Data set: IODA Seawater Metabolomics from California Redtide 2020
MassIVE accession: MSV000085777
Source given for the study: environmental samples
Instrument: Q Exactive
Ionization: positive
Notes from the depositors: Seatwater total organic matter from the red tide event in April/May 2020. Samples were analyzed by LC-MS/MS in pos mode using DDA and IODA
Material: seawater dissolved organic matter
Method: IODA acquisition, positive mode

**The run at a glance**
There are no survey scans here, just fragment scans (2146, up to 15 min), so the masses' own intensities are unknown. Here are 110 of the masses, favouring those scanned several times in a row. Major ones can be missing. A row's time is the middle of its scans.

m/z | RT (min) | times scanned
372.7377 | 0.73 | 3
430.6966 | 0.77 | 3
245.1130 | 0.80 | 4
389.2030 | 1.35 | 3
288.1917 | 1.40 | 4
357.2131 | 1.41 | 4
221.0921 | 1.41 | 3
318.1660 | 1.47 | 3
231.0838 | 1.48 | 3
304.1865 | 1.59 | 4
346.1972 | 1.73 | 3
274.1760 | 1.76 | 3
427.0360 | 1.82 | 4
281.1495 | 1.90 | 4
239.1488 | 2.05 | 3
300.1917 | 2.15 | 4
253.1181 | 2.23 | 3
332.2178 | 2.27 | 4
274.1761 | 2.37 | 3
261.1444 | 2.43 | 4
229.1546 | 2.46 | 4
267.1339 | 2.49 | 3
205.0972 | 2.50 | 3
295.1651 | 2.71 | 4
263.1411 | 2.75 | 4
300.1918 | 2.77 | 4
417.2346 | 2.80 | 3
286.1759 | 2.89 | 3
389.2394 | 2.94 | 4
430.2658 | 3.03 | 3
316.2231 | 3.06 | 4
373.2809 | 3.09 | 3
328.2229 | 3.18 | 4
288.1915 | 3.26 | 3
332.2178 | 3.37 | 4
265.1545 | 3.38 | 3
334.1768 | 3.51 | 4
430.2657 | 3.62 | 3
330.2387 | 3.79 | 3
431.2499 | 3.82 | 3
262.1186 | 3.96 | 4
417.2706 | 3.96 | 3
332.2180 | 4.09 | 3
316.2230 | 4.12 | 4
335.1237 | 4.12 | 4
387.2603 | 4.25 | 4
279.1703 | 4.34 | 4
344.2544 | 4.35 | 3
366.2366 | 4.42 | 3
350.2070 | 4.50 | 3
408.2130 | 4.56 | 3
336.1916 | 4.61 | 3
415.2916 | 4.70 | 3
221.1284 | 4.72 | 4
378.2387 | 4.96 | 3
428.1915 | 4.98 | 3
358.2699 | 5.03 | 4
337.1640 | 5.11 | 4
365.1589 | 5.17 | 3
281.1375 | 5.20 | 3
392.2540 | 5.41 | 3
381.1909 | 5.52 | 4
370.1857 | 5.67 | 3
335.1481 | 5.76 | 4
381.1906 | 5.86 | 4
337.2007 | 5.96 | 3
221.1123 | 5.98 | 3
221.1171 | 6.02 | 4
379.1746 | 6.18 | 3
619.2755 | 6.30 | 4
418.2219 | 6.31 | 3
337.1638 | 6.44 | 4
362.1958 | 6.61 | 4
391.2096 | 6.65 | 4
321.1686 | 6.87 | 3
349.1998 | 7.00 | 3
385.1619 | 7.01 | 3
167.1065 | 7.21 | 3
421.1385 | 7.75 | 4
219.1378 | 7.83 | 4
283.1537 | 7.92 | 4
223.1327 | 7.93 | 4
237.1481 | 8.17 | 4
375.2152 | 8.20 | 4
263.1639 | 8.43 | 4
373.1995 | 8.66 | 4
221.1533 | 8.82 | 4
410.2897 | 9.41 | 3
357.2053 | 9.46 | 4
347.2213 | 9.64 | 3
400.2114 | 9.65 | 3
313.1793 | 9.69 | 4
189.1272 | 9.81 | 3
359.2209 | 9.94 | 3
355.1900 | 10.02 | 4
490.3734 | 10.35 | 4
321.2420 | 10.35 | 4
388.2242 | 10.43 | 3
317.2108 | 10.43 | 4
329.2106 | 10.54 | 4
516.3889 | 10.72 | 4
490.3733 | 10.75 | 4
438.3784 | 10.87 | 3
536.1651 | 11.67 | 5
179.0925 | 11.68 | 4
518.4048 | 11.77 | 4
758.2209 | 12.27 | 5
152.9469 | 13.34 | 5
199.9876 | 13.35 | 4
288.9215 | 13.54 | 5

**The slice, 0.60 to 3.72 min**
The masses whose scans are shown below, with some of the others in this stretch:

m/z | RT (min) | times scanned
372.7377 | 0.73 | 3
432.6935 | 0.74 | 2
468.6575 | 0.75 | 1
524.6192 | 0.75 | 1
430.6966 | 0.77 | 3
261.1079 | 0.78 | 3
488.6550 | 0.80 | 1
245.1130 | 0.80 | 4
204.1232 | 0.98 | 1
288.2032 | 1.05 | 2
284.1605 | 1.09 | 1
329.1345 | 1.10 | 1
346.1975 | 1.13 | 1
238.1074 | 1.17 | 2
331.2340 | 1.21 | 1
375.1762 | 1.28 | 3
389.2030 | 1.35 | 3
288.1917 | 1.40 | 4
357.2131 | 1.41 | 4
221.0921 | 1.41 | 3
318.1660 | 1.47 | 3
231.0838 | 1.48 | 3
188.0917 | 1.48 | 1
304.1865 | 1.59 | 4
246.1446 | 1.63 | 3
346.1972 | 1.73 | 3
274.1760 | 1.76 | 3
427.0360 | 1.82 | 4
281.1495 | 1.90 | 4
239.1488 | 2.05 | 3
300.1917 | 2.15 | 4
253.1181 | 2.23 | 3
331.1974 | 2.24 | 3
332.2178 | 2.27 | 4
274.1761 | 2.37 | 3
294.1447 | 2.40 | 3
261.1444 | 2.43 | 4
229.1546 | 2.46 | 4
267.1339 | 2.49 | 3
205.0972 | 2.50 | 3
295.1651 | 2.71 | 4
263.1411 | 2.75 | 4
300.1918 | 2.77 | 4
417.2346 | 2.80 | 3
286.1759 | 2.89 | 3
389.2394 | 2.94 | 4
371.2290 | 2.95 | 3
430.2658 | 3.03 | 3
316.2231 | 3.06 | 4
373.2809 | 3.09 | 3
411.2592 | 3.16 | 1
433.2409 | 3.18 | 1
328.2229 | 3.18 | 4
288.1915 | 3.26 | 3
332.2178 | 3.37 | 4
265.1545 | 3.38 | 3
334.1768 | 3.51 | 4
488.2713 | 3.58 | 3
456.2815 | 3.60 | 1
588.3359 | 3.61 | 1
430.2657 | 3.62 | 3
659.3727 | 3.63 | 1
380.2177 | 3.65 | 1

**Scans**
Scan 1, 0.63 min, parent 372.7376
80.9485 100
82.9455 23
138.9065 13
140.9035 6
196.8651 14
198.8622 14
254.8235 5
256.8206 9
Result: Reads as inorganic or metal-containing ion.

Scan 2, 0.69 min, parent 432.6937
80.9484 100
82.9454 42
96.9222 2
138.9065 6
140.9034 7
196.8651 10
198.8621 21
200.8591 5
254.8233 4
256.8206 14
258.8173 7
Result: Reads as inorganic or metal-containing ion.

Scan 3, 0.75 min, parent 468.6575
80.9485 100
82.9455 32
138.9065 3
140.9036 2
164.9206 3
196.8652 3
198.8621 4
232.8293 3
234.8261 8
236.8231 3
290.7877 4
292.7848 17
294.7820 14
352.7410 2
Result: Reads as inorganic or metal-containing ion.

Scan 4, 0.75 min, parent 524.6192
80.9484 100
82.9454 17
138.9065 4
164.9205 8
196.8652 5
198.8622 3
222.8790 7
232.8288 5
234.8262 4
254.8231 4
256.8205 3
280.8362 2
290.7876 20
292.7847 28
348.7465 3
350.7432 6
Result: Reads as inorganic or metal-containing ion.

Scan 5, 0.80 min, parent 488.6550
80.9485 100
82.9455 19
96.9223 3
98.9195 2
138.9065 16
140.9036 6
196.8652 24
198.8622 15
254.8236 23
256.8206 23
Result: Reads as inorganic or metal-containing ion.

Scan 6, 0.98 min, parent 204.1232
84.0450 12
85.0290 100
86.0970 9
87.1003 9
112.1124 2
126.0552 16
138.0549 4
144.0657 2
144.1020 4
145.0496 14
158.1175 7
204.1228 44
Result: Composition C9H18NO4+; not identified further.
Fragment ions:
- 84.0450 C4H6NO+ (C5H12O3 lost)
- 85.0290 C4H5O2+ (C5H13NO2 lost)
- 86.0970 C5H12N+ (C4H6O4 lost)
- 126.0552 C6H8NO2+
- 145.0496 C6H9O4+ (C3H9N lost)
- 158.1175 C8H16NO2+ (CH2O2 lost)
- 204.1228 C9H18NO4+ precursor

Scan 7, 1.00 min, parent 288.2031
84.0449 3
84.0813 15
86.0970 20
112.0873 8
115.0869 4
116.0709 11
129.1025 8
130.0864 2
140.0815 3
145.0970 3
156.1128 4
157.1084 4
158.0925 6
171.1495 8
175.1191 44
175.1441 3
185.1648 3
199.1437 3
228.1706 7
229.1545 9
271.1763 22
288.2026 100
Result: Level 3: C12H25N5O3 | [M+H]+ | isoleucylarginine or isomer | CCC(C)C(N)C(=O)NC(CCCN=C(N)N)C(=O)O.
Fragment ions:
- 84.0449 C4H6NO+
- 84.0813 C5H10N+
- 86.0970 C5H12N+
- 112.0873 C5H10N3+ (C7H16N2O3 lost)
- 115.0869 C5H11N2O+ (C7H15N3O2 lost)
- 116.0709 C5H10NO2+ (C7H16N4O lost)
- 129.1025 C6H13N2O+ (C6H13N3O2 lost)
- 140.0815 C6H10N3O+ (C6H16N2O2 lost)
- 156.1128 C7H14N3O+ (C5H12N2O2 lost)
- 157.1084 C6H13N4O+ (C6H13NO2 lost)
- 158.0925 C6H12N3O2+ (C6H14N2O lost)
- 175.1191 C6H15N4O2+ (C6H11NO lost)
- 228.1706 C11H22N3O2+ (CH4N2O lost)
- 229.1545 C11H21N2O3+ (CH5N3 lost)
- 288.2026 C12H26N5O3+ precursor

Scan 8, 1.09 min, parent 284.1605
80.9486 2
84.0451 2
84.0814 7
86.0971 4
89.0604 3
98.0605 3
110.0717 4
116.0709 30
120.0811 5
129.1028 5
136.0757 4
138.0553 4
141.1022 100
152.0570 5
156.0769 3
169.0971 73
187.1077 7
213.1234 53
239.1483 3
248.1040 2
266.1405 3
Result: Ion C13H22N3O4+, likely [M+H]+ of C13H21N3O4; structure open.
Fragment ions:
- 84.0814 C5H10N+
- 86.0971 C5H12N+ (C8H10N2O4 lost)
- 110.0717 C5H8N3+ (C8H14O4 lost)
- 116.0709 C5H10NO2+ (C8H12N2O2 lost)
- 120.0811 C8H10N+ (C5H12N2O4 lost)
- 129.1028 C6H13N2O+ (C7H9NO3 lost)
- 136.0757 C8H10NO+ (C5H12N2O3 lost)
- 141.1022 C7H13N2O+ (C6H9NO3 lost)
- 169.0971 C8H13N2O2+ (C5H9NO2 lost)
- 187.1077 C8H15N2O3+ (C5H7NO lost)
- 213.1234 C10H17N2O3+ (C3H5NO lost)
Possible structures for C13H21N3O4 [M+H]+ (probability):
- Ala-Pro-Pro, CC(N)C(=O)N1CCCC1C(=O)N1CCCC1C(=O)O, p=0.34
- Pro-Ala-Pro, CC(NC(=O)C1CCCN1)C(=O)N1CCCC1C(=O)O, p=0.06
- none of these, p=0.60

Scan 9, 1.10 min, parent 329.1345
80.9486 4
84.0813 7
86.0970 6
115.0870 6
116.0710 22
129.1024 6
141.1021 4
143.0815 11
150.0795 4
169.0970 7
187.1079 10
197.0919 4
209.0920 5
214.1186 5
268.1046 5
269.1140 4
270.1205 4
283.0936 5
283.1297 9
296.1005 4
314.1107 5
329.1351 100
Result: Ion C14H21N2O7+, likely [M+H]+ of C14H20N2O7; structure open.
Fragment ions:
- 84.0813 C5H10N+
- 86.0970 C5H12N+
- 115.0870 C5H11N2O+
- 116.0710 C5H10NO2+
- 129.1024 C6H13N2O+
- 141.1021 C7H13N2O+ (C7H8O6 lost)
- 143.0815 C6H11N2O2+ (C8H10O5 lost)
- 150.0795 C8H10N2O+•
- 169.0970 C8H13N2O2+ (C6H8O5 lost)
- 187.1079 C8H15N2O3+ (C6H6O4 lost)
- 197.0919 C9H13N2O3+ (C5H8O4 lost)
- 209.0920 C10H13N2O3+ (C4H8O4 lost)
- 268.1046 C12H16N2O5+•
- 269.1140 C12H17N2O5+ (C2H4O2 lost)
- 270.1205 C12H18N2O5+•
- 283.0936 C12H15N2O6+ (C2H6O lost)
- 283.1297 C13H19N2O5+ (CH2O2 lost)
- 296.1005 C13H16N2O6+•
- 314.1107 C13H18N2O7+•
- 329.1351 C14H21N2O7+ precursor
Possible structures for C14H20N2O7 [M+H]+ (probability):
- CC=C(NC1=C(OC)C(=NCC(=O)O)CC(O)(CO)C1)C(=O)O, p=0.10
- COC1=C(NCC(=O)O)CC(=CO)C=C1NC(C(=O)O)C(C)O, p=0.04
- none of these, p=0.86

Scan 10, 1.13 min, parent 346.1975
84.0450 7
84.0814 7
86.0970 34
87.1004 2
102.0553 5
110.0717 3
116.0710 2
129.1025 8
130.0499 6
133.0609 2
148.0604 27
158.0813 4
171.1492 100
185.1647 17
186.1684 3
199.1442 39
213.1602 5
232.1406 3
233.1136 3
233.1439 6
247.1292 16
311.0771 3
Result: Tentatively Val-Val-Glu, CC(C)C(N)C(=O)NC(C(=O)NC(CCC(=O)O)C(=O)O)C(C)C or a related isomer (C15H27N3O6, [M+H]+).
Fragment ions:
- 84.0450 C4H6NO+
- 84.0814 C5H10N+
- 86.0970 C5H12N+
- 102.0553 C4H8NO2+
- 129.1025 C6H13N2O+
- 130.0499 C5H8NO3+
- 148.0604 C5H10NO4+ (C10H18N2O2 lost)
- 158.0813 C7H12NO3+ (C8H16N2O3 lost)
- 171.1492 C9H19N2O+ (C6H9NO5 lost)
- 185.1647 C10H21N2O+ (C5H7NO5 lost)
- 199.1442 C10H19N2O2+ (C5H9NO4 lost)
- 213.1602 C11H21N2O2+ (C4H7NO4 lost)
- 247.1292 C10H19N2O5+ (C5H9NO lost)

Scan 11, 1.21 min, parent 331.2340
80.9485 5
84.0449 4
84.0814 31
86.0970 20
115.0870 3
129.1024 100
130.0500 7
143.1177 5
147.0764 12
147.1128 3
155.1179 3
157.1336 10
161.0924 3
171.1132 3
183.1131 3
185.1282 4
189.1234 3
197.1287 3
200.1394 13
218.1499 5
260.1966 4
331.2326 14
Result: Ion C15H31N4O4+, likely [M+H]+ of C15H30N4O4; structure open.
Fragment ions:
- 84.0814 C5H10N+
- 86.0970 C5H12N+
- 129.1024 C6H13N2O+
- 130.0500 C5H8NO3+
- 143.1177 C7H15N2O+ (C8H16N2O3 lost)
- 147.0764 C5H11N2O3+ (C10H20N2O lost)
- 157.1336 C8H17N2O+ (C7H14N2O3 lost)
- 185.1282 C9H17N2O2+ (C6H14N2O2 lost)
- 200.1394 C9H18N3O2+ (C6H13NO2 lost)
- 218.1499 C9H20N3O3+ (C6H11NO lost)
- 331.2326 C15H31N4O4+ precursor

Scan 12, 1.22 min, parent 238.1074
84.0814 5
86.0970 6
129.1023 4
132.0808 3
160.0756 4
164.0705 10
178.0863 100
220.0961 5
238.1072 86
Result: Ion C12H16NO4+, likely [M+H]+ of C12H15NO4; structure open.
Fragment ions:
- 84.0814 C5H10N+ (C7H6O4 lost)
- 86.0970 C5H12N+ (C7H4O4 lost)
- 164.0705 C9H10NO2+ (C3H6O2 lost)
- 178.0863 C10H12NO2+ (C2H4O2 lost)
- 220.0961 C12H14NO3+ (H2O lost)
- 238.1072 C12H16NO4+ precursor

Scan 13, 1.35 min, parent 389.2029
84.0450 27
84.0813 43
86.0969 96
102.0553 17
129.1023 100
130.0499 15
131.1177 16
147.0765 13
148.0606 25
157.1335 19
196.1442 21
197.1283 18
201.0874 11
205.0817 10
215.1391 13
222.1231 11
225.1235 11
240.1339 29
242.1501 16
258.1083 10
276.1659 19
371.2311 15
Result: Ion C16H29N4O7+, likely [M+H]+ of C16H28N4O7; structure open. A better scan would help confirm this.
Fragment ions:
- 84.0450 C4H6NO+
- 84.0813 C5H10N+
- 86.0969 C5H12N+
- 102.0553 C4H8NO2+
- 129.1023 C6H13N2O+
- 130.0499 C5H8NO3+
- 131.1177 C6H15N2O+
- 147.0765 C5H11N2O3+
- 148.0606 C5H10NO4+
- 157.1335 C8H17N2O+
- 196.1442 C10H18N3O+ (C6H11NO6 lost)
- 197.1283 C10H17N2O2+ (C6H12N2O5 lost)
- 201.0874 C8H13N2O4+ (C8H16N2O3 lost)
- 205.0817 C7H13N2O5+ (C9H16N2O2 lost)
- 215.1391 C10H19N2O3+ (C6H10N2O4 lost)
- 222.1231 C11H16N3O2+ (C5H13NO5 lost)
- 225.1235 C11H17N2O3+ (C5H12N2O4 lost)
- 240.1339 C11H18N3O3+ (C5H11NO4 lost)
- 242.1501 C11H20N3O3+ (C5H9NO4 lost)
- 258.1083 C10H16N3O5+ (C6H13NO2 lost)

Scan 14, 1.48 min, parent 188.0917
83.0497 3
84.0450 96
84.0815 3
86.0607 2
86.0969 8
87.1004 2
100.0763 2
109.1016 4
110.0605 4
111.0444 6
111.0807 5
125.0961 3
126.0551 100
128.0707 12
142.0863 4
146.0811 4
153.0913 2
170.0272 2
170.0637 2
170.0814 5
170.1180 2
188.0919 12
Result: Composition C8H14NO4+; not identified further.
Fragment ions:
- 84.0450 C4H6NO+ (C4H8O3 lost)
- 86.0969 C5H12N+ (C3H2O4 lost)
- 111.0444 C6H7O2+ (C2H7NO2 lost)
- 111.0807 C7H11O+ (CH3NO3 lost)
- 126.0551 C6H8NO2+ (C2H6O2 lost)
- 128.0707 C6H10NO2+ (C2H4O2 lost)
- 146.0811 C6H12NO3+ (C2H2O lost)
- 170.0814 C8H12NO3+ (H2O lost)
- 188.0919 C8H14NO4+ precursor

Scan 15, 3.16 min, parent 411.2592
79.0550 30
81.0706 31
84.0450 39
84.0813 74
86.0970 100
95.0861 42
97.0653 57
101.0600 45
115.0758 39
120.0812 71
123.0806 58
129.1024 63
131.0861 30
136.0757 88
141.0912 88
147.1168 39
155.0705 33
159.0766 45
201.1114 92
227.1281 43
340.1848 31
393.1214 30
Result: By mass alone: 159.0766 C6H11N2O3+, 155.0705 C8H11O3+, 147.1168 C11H15+, 141.0912 C8H13O2+, 136.0757 C8H10NO+, 131.0861 C10H11+, 129.1024 C6H13N2O+, 123.0806 C8H11O+, 120.0812 C8H10N+, 115.0758 C6H11O2+, 101.0600 C5H9O2+, 97.0653 C6H9O+, 95.0861 C7H11+, 86.0970 C5H12N+, 84.0813 C5H10N+, 84.0450 C4H6NO+, 81.0706 C6H9+. Commonly read as 136.0757 (tyrosine immonium), 120.0812 (phenylalanine immonium), 86.0970 (leucine or isoleucine immonium), though other structures fit. Ranked ion formulas (unconfirmed): C20H35N4O5+, score 0.24. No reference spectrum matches.

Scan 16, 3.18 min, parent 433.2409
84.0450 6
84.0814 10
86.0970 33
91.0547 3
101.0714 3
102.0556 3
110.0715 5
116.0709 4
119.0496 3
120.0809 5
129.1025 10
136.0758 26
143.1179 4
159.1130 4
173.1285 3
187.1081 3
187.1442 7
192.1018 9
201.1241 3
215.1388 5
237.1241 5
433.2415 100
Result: By mass alone: 173.1285 C8H17N2O2+, 159.1130 C7H15N2O2+, 143.1179 C7H15N2O+, 136.0758 C8H10NO+, 129.1025 C6H13N2O+, 120.0809 C8H10N+, 116.0709 C5H10NO2+, 110.0715 C5H8N3+, 102.0556 C4H8NO2+, 101.0714 C4H9N2O+, 91.0547 C7H7+, 86.0970 C5H12N+, 84.0814 C5H10N+, 84.0450 C4H6NO+. Commonly read as 136.0758 (tyrosine immonium), 120.0809 (phenylalanine immonium), 110.0715 (histidine immonium), though other structures fit. Formula: undetermined. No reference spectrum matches.

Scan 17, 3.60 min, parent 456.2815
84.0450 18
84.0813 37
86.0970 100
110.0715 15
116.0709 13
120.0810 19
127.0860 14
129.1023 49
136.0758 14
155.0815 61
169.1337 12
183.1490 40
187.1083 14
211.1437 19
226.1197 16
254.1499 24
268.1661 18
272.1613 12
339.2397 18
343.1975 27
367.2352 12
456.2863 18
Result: By mass alone: 169.1337 C9H17N2O+, 155.0815 C7H11N2O2+, 136.0758 C8H10NO+, 129.1023 C6H13N2O+, 120.0810 C8H10N+, 116.0709 C5H10NO2+, 110.0715 C5H8N3+, 86.0970 C5H12N+, 84.0813 C5H10N+, 84.0450 C4H6NO+. Commonly read as 120.0810 (phenylalanine immonium), 110.0715 (histidine immonium), 86.0970 (leucine or isoleucine immonium), though other structures fit. Ranked ion formulas (unconfirmed): C21H38N5O6+, score 0.16. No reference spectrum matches.

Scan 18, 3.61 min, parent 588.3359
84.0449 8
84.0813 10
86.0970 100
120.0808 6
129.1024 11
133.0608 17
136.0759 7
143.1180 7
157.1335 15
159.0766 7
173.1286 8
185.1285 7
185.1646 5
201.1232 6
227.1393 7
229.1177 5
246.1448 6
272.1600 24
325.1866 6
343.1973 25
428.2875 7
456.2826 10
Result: By mass alone: 173.1286 C8H17N2O2+, 159.0766 C6H11N2O3+, 157.1335 C8H17N2O+, 143.1180 C7H15N2O+, 136.0759 C8H10NO+, 129.1024 C6H13N2O+, 120.0808 C8H10N+, 86.0970 C5H12N+, 84.0813 C5H10N+, 84.0449 C4H6NO+. Commonly read as 86.0970 (leucine or isoleucine immonium), though other structures fit. Formula: undetermined. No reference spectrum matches.

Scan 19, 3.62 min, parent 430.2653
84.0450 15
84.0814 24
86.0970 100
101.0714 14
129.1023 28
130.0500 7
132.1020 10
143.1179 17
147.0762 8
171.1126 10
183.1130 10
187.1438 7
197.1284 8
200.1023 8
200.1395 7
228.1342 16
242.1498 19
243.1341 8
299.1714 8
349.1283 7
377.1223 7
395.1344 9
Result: Ion C19H36N5O6+, likely [M+H]+ of C19H35N5O6; structure open.
Fragment ions:
- 84.0450 C4H6NO+
- 84.0814 C5H10N+
- 86.0970 C5H12N+
- 101.0714 C4H9N2O+
- 129.1023 C6H13N2O+
- 130.0500 C5H8NO3+
- 132.1020 C6H14NO2+
- 143.1179 C7H15N2O+
- 147.0762 C5H11N2O3+
- 171.1126 C8H15N2O2+
- 183.1130 C9H15N2O2+
- 187.1438 C9H19N2O2+
- 197.1284 C10H17N2O2+
- 200.1023 C8H14N3O3+
- 200.1395 C9H18N3O2+
- 228.1342 C10H18N3O3+
- 242.1498 C11H20N3O3+ (C8H16N2O3 lost)
- 243.1341 C11H19N2O4+ (C8H17N3O2 lost)
- 299.1714 C13H23N4O4+ (C6H13NO2 lost)

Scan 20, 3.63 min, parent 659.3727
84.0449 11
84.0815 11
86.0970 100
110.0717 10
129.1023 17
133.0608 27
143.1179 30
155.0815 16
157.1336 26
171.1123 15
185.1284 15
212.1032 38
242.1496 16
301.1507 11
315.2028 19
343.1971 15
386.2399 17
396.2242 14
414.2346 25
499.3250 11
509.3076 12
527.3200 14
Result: Ion formula probably C28H51N8O10+.
Fragment ions:
- 84.0449 C4H6NO+
- 84.0815 C5H10N+
- 86.0970 C5H12N+
- 110.0717 C5H8N3+
- 129.1023 C6H13N2O+
- 133.0608 C4H9N2O3+
- 143.1179 C7H15N2O+
- 155.0815 C7H11N2O2+
- 157.1336 C8H17N2O+
- 171.1123 C8H15N2O2+
- 185.1284 C9H17N2O2+
- 212.1032 C9H14N3O3+
- 242.1496 C11H20N3O3+
- 315.2028 C14H27N4O4+
- 527.3200 C24H43N6O7+ (C4H8N2O3 lost)

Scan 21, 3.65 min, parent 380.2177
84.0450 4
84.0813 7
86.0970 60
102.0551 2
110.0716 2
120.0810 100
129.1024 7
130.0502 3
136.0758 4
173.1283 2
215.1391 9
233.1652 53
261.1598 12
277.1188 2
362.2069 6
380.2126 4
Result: Ion C19H30N3O5+, likely [M+H]+ of C19H29N3O5; structure open.
Fragment ions:
- 84.0813 C5H10N+
- 86.0970 C5H12N+
- 120.0810 C8H10N+
- 129.1024 C6H13N2O+
- 136.0758 C8H10NO+
- 215.1391 C10H19N2O3+ (C9H11NO2 lost)
- 233.1652 C14H21N2O+ (C5H9NO4 lost)
- 261.1598 C15H21N2O2+ (C4H9NO3 lost)
- 362.2069 C19H28N3O4+ (H2O lost)
Possible structures for C19H29N3O5 [M+H]+ (probability):
- Leu-Phe-Thr, CC(C)CC(N)C(=O)NC(Cc1ccccc1)C(=O)NC(C(=O)O)C(C)O, p=0.23
- none of these, p=0.77

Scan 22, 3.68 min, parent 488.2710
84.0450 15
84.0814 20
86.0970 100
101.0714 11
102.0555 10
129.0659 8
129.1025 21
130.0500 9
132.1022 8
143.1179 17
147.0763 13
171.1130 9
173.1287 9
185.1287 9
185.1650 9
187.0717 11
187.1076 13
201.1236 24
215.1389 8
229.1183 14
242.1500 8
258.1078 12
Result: Ion C21H38N5O8+, likely [M+H]+ of C21H37N5O8; structure open.
Fragment ions:
- 84.0450 C4H6NO+
- 84.0814 C5H10N+
- 86.0970 C5H12N+
- 101.0714 C4H9N2O+
- 102.0555 C4H8NO2+
- 129.0659 C5H9N2O2+
- 129.1025 C6H13N2O+
- 130.0500 C5H8NO3+
- 132.1022 C6H14NO2+
- 143.1179 C7H15N2O+
- 147.0763 C5H11N2O3+
- 171.1130 C8H15N2O2+
- 173.1287 C8H17N2O2+
- 185.1287 C9H17N2O2+
- 185.1650 C10H21N2O+
- 187.0717 C7H11N2O4+
- 187.1076 C8H15N2O3+
- 201.1236 C9H17N2O3+
- 215.1389 C10H19N2O3+
- 229.1183 C10H17N2O4+
- 242.1500 C11H20N3O3+
- 258.1078 C10H16N3O5+

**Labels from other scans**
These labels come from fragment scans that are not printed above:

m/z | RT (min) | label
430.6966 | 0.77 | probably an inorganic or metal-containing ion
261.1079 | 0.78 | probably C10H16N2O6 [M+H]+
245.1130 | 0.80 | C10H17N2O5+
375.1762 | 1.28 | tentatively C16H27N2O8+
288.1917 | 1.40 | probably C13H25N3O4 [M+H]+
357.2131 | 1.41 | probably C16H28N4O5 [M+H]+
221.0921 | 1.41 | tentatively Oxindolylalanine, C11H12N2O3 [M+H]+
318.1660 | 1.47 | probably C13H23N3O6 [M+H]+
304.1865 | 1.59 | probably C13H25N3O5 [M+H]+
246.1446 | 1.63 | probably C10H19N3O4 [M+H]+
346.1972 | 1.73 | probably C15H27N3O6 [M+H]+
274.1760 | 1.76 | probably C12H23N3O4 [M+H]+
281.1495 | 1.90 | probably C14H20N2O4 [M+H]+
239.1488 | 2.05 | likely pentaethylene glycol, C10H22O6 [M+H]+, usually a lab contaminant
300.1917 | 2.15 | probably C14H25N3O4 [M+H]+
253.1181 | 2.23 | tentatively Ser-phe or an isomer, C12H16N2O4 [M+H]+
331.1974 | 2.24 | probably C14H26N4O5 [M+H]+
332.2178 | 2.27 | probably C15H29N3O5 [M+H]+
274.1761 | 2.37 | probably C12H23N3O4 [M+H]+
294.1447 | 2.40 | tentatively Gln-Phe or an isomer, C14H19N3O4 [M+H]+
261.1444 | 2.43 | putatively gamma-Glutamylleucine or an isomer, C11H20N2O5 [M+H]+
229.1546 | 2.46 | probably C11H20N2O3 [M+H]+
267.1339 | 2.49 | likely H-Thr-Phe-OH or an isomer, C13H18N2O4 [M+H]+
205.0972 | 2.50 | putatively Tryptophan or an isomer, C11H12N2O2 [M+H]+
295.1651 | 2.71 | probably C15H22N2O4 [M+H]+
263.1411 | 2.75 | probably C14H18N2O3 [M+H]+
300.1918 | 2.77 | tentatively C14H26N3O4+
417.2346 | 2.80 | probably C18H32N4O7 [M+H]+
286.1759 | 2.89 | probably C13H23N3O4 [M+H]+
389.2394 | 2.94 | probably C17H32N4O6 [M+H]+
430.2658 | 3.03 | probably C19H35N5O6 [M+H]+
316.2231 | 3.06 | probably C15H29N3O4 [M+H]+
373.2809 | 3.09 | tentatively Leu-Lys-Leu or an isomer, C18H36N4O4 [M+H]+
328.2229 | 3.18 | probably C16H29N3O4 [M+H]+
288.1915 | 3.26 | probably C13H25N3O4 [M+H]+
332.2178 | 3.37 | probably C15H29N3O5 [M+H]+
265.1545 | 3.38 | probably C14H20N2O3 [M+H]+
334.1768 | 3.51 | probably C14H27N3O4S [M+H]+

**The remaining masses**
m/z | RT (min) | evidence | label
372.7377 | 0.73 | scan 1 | probably an inorganic or metal-containing ion
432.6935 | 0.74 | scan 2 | probably an inorganic or metal-containing ion
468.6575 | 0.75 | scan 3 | probably an inorganic or metal-containing ion
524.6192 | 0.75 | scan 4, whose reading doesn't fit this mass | unassigned
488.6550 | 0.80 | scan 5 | probably an inorganic or metal-containing ion
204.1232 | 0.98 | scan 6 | C9H18NO4+
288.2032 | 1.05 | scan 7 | tentatively isoleucylarginine or an isomer, C12H25N5O3 [M+H]+
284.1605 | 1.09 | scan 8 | probably C13H21N3O4 [M+H]+
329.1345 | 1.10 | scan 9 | probably C14H20N2O7 [M+H]+
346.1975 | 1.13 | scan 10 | tentatively Val-Val-Glu or an isomer, C15H27N3O6 [M+H]+
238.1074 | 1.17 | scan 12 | probably C12H15NO4 [M+H]+
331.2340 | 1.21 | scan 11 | probably C15H30N4O4 [M+H]+
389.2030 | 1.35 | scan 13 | probably C16H28N4O7 [M+H]+
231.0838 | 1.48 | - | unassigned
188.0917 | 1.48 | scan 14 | C8H14NO4+
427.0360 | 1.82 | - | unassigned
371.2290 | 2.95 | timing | probably [M+H-H2O]+ of the molecule that gives 389.2394 (C17H32N4O6)
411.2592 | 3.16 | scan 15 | unassigned
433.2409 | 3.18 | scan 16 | unassigned
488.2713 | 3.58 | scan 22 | probably C21H37N5O8 [M+H]+
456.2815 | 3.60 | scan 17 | unassigned
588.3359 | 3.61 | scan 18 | unassigned
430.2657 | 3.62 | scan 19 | probably C19H35N5O6 [M+H]+
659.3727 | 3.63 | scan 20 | tentatively C28H51N8O10+
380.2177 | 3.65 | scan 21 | probably C19H29N3O5 [M+H]+

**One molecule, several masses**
- At 2.94 min, 2 masses probably come from one molecule, C17H32N4O6: 389.2394 [M+H]+ and 371.2290 [M+H-H2O]+.